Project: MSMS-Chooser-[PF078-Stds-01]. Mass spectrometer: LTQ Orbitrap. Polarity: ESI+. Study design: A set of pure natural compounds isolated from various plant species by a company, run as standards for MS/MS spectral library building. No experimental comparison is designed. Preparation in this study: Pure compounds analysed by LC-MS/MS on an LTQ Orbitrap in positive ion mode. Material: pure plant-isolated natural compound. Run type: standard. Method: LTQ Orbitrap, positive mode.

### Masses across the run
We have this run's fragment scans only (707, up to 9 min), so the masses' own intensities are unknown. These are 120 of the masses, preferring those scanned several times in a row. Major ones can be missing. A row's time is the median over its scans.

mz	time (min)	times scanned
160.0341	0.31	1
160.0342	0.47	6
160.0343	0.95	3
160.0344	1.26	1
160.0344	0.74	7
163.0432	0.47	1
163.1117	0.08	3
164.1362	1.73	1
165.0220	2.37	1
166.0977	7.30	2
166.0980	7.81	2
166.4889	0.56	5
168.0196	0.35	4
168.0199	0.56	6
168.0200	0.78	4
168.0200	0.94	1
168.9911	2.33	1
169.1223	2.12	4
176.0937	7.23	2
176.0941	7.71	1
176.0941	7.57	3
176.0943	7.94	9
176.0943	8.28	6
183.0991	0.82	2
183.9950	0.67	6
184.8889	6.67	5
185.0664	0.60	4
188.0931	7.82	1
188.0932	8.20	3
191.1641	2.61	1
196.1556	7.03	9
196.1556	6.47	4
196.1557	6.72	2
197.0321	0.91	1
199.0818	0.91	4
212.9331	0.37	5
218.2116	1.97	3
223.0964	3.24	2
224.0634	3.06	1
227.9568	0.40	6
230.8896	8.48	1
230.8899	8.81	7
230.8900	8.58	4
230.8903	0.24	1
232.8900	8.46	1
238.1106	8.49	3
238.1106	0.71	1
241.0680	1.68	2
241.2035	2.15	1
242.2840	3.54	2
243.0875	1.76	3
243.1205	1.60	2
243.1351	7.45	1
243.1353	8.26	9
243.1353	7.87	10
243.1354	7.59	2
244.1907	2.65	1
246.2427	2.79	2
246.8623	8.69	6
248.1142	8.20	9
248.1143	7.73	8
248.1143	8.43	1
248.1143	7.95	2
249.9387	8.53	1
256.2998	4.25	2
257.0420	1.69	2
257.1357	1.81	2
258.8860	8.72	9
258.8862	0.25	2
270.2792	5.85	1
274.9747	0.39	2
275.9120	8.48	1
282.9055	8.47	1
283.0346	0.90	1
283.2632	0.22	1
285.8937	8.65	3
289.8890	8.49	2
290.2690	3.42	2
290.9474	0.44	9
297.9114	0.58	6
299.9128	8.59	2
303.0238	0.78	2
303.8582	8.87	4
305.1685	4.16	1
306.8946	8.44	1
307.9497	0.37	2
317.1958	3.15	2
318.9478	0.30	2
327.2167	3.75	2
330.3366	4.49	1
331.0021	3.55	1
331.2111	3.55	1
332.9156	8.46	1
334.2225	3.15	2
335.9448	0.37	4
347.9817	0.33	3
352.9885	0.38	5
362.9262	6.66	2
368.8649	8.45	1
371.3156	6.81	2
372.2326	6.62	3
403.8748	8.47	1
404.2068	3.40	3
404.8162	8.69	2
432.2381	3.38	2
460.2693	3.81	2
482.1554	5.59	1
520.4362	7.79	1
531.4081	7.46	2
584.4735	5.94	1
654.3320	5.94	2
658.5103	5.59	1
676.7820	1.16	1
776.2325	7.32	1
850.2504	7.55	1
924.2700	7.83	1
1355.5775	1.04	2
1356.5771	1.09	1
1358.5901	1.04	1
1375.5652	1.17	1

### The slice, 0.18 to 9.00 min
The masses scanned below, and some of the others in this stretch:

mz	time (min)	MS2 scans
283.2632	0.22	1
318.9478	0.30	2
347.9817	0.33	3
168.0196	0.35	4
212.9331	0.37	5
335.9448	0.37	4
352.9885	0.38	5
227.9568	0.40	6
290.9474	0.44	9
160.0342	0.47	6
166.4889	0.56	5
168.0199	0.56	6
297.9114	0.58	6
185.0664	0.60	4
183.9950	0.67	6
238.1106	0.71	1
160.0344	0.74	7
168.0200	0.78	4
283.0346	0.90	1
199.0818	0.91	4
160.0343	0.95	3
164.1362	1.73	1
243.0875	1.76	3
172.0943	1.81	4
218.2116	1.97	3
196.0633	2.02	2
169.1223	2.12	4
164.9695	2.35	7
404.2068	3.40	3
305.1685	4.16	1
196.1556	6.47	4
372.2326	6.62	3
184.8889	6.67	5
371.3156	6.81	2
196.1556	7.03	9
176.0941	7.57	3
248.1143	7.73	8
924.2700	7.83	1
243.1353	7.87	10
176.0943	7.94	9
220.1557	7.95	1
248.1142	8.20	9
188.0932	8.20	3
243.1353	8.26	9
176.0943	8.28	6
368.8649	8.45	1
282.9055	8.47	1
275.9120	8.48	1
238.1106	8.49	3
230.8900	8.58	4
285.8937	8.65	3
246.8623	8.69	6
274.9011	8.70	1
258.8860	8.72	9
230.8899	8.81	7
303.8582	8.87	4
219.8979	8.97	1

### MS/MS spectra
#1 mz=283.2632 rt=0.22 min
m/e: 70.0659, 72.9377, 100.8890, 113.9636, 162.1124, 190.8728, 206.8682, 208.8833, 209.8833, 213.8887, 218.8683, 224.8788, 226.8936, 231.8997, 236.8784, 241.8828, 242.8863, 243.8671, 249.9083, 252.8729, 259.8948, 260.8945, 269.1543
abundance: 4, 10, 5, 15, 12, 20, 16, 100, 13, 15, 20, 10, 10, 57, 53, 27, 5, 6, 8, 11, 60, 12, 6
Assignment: Reads as inorganic or metal-containing ion. (p = 0.80)

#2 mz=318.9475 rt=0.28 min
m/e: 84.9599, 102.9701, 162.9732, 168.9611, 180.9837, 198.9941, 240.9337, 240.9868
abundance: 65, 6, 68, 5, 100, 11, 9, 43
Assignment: Reads as inorganic or metal-containing ion. (p = 0.80)

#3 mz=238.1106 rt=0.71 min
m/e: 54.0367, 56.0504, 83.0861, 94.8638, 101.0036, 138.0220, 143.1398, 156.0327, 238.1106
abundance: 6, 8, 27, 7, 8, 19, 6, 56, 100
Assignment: [M+H]+ of C9H19NO4S, probably 3-(cyclohexylamino)-2-hydroxy-1-propanesulfonic acid, O=S(=O)(O)CC(O)CNC1CCCCC1. (p = 0.76). Class: Organic sulfonic acids and derivatives.
Assigned peaks: m/z 238.1106 C9H20NO4S+ precursor; m/z 156.0327 C3H10NO4S+ (loss of C6H10); m/z 138.0220 C3H8NO3S+; m/z 83.0861 C6H11+; m/z 56.0504 C3H6N+
Possible structures for C9H19NO4S [M+H]+ (probability): 0.76 3-(cyclohexylamino)-2-hydroxy-1-propanesulfonic acid, O=S(=O)(O)CC(O)CNC1CCCCC1; 0.24 none of these

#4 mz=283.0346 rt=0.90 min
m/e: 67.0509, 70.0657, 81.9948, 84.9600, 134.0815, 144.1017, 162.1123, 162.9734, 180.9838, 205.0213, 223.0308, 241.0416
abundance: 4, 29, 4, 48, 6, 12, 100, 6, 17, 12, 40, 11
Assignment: No annotation.

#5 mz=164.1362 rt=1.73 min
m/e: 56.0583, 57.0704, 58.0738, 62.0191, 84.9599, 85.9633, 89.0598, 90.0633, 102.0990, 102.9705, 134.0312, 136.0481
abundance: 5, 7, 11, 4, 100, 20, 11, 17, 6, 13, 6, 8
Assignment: Unknown.

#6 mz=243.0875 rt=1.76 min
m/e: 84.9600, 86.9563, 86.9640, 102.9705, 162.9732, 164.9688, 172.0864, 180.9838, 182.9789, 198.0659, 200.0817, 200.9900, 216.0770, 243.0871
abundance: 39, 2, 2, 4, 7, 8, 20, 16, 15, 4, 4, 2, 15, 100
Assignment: The ion is C12H11N4O2+.

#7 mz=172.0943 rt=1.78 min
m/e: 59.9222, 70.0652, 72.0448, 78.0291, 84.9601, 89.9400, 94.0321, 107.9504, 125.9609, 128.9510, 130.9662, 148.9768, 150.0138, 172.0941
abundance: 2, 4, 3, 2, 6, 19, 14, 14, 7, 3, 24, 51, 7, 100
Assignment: No confident match or formula.

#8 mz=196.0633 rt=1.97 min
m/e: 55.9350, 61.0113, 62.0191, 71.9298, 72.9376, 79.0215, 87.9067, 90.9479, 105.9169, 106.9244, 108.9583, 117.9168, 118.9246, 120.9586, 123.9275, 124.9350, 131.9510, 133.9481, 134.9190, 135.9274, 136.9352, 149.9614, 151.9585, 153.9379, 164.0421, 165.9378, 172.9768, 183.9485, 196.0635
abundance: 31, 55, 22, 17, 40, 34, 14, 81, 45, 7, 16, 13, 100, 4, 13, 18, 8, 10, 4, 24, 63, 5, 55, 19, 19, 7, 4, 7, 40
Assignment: Tentative composition C6H14NO4S+. This spectrum alone may not be enough to confirm it. Much of the strong signal is not assigned to this ion.

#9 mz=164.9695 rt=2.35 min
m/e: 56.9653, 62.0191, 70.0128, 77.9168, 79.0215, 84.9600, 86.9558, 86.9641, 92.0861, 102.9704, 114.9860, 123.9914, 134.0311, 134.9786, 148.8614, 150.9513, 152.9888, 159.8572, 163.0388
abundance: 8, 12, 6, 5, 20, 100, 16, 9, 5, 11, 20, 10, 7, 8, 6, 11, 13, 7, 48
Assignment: Reads as inorganic or metal-containing ion. (p = 0.80)

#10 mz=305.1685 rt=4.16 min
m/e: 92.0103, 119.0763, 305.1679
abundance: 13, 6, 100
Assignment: [M+Na]+ of C11H26N2O6; best candidate, uncertain: Bis-tris propane, OCC(CO)(CO)NCCCNC(CO)(CO)CO. (p = 0.68) Class: Organonitrogen compounds. This ion alone may not settle the call.

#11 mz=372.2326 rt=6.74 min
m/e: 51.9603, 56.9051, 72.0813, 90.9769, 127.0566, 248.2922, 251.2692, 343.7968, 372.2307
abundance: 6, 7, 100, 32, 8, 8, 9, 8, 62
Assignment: [M+H]+ of C26H29NO; best candidate, uncertain: tamoxifen, CCC(=C(c1ccccc1)c1ccc(OCCN(C)C)cc1)c1ccccc1. (p = 0.69). Class: Stilbenes.
Assigned peaks: m/z 372.2307 C26H30NO+ precursor; m/z 72.0813 C4H10N+
Possible structures for C26H29NO [M+H]+ (probability): 0.69 tamoxifen, CCC(=C(c1ccccc1)c1ccc(OCCN(C)C)cc1)c1ccccc1; 0.31 none of these

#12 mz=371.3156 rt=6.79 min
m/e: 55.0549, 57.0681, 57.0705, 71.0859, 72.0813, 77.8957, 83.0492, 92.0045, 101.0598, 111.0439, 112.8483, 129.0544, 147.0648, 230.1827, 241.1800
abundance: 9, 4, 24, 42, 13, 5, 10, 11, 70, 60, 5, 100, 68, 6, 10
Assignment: [M+H]+ of C22H42O4, probably Di(2-ethylhexyl) adipate, CCCCC(CC)COC(=O)CCCCC(=O)OCC(CC)CCCC. (p = 0.87). Class: Fatty Acyls.
Assigned peaks: m/z 241.1800 C14H25O3+; m/z 147.0648 C6H11O4+; m/z 129.0544 C6H9O3+; m/z 111.0439 C6H7O2+; m/z 101.0598 C5H9O2+; m/z 83.0492 C5H7O+; m/z 71.0859 C5H11+; m/z 57.0705 C4H9+; m/z 55.0549 C4H7+
Possible structures for C22H42O4 [M+H]+ (probability): 0.87 Di(2-ethylhexyl) adipate, CCCCC(CC)COC(=O)CCCCC(=O)OCC(CC)CCCC; 0.13 none of these

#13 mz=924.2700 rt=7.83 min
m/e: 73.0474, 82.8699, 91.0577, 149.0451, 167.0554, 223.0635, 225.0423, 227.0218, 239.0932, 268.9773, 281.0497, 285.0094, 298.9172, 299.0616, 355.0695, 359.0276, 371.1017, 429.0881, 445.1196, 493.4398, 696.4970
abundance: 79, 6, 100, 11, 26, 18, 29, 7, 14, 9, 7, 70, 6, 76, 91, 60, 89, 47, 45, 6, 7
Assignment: Reads as siloxane background ion. (p = 0.95)

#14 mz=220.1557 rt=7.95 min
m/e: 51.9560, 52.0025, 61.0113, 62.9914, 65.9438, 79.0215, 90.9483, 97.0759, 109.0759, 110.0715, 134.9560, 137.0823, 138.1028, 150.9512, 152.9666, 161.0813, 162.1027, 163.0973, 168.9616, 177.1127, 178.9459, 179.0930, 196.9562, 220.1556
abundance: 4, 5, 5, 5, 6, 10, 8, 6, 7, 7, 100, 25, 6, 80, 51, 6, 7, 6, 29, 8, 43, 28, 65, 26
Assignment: No annotation.

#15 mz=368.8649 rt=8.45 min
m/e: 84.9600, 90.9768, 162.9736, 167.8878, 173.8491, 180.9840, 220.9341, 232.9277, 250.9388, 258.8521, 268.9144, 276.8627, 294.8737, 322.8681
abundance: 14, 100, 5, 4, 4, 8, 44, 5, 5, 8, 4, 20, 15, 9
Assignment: Reads as inorganic or metal-containing ion. (p = 0.80)

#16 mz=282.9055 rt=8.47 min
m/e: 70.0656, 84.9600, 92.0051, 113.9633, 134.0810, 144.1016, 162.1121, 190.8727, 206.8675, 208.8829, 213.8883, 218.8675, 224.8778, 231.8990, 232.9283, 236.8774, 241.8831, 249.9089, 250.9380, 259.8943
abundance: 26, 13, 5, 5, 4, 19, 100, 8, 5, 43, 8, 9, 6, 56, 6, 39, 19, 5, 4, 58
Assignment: Reads as inorganic or metal-containing ion. (p = 0.80)

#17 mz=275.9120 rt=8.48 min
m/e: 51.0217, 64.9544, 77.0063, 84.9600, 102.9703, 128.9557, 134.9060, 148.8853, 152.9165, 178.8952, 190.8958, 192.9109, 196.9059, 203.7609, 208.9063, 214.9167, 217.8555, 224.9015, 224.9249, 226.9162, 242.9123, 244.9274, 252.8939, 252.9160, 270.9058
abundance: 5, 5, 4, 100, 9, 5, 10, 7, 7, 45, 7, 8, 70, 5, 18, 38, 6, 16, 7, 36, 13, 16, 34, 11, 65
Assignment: Reads as inorganic or metal-containing ion. (p = 0.80)

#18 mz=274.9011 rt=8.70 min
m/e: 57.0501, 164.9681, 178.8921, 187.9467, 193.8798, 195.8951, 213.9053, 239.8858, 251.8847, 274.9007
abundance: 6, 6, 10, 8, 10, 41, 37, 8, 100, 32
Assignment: Reads as inorganic or metal-containing ion. (p = 0.80)

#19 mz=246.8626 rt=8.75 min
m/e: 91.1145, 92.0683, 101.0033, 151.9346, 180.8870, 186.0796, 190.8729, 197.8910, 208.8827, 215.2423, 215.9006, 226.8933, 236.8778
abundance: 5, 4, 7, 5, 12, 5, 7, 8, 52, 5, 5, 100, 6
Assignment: Reads as inorganic or metal-containing ion. (p = 0.80)

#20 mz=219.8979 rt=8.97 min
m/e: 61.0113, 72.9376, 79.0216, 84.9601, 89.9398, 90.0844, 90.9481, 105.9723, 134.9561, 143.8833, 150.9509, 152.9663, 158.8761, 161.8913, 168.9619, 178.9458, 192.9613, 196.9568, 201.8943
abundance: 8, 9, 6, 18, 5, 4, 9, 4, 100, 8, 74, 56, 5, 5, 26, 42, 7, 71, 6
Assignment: Reads as inorganic or metal-containing ion. (p = 0.80)

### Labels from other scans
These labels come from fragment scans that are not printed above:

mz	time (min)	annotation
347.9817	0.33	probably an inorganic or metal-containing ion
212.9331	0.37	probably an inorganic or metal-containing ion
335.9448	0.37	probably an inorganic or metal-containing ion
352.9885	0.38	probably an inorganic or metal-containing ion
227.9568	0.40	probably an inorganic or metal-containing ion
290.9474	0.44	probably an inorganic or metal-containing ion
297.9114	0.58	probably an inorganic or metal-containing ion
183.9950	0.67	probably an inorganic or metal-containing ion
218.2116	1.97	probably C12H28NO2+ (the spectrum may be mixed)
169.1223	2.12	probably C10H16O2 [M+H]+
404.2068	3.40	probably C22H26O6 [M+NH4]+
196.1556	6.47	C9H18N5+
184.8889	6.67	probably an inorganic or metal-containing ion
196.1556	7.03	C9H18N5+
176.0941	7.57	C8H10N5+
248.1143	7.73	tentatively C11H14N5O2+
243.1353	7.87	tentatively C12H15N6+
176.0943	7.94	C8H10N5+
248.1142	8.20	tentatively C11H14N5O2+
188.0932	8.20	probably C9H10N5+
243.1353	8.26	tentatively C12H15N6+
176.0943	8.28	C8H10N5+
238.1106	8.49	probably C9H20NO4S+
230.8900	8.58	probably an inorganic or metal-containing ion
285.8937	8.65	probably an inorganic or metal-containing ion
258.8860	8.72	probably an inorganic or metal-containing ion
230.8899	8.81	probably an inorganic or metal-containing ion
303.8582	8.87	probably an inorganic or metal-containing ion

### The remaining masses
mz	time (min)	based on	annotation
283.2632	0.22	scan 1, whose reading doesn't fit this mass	unknown
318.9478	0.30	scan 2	probably an inorganic or metal-containing ion
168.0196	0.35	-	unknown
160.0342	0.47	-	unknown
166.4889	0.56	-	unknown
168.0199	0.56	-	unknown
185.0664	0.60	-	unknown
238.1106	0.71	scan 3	likely 3-(cyclohexylamino)-2-hydroxy-1-propanesulfonic acid, C9H19NO4S [M+H]+
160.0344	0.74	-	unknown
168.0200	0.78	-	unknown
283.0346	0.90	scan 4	unknown
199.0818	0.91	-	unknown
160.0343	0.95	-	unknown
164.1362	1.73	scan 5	unknown
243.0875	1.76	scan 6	probably C12H11N4O2+
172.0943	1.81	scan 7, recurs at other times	unknown (perhaps background, or a peak's tail)
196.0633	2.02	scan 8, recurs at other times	tentatively C6H14NO4S+ (the spectrum may be mixed) (perhaps background, or a peak's tail)
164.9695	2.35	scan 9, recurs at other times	probably an inorganic or metal-containing ion (perhaps background, or a peak's tail)
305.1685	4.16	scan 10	tentatively Bis-tris propane, C11H26N2O6 [M+Na]+, usually a lab contaminant
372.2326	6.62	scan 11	tentatively tamoxifen, C26H29NO [M+H]+
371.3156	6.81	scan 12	likely Di(2-ethylhexyl) adipate, C22H42O4 [M+H]+, usually a lab contaminant
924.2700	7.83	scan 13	probably a siloxane background ion
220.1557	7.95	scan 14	unknown
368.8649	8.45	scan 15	probably an inorganic or metal-containing ion
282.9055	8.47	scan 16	probably an inorganic or metal-containing ion
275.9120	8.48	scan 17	probably an inorganic or metal-containing ion
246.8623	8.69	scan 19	probably an inorganic or metal-containing ion
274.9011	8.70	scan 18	probably an inorganic or metal-containing ion
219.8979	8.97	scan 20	probably an inorganic or metal-containing ion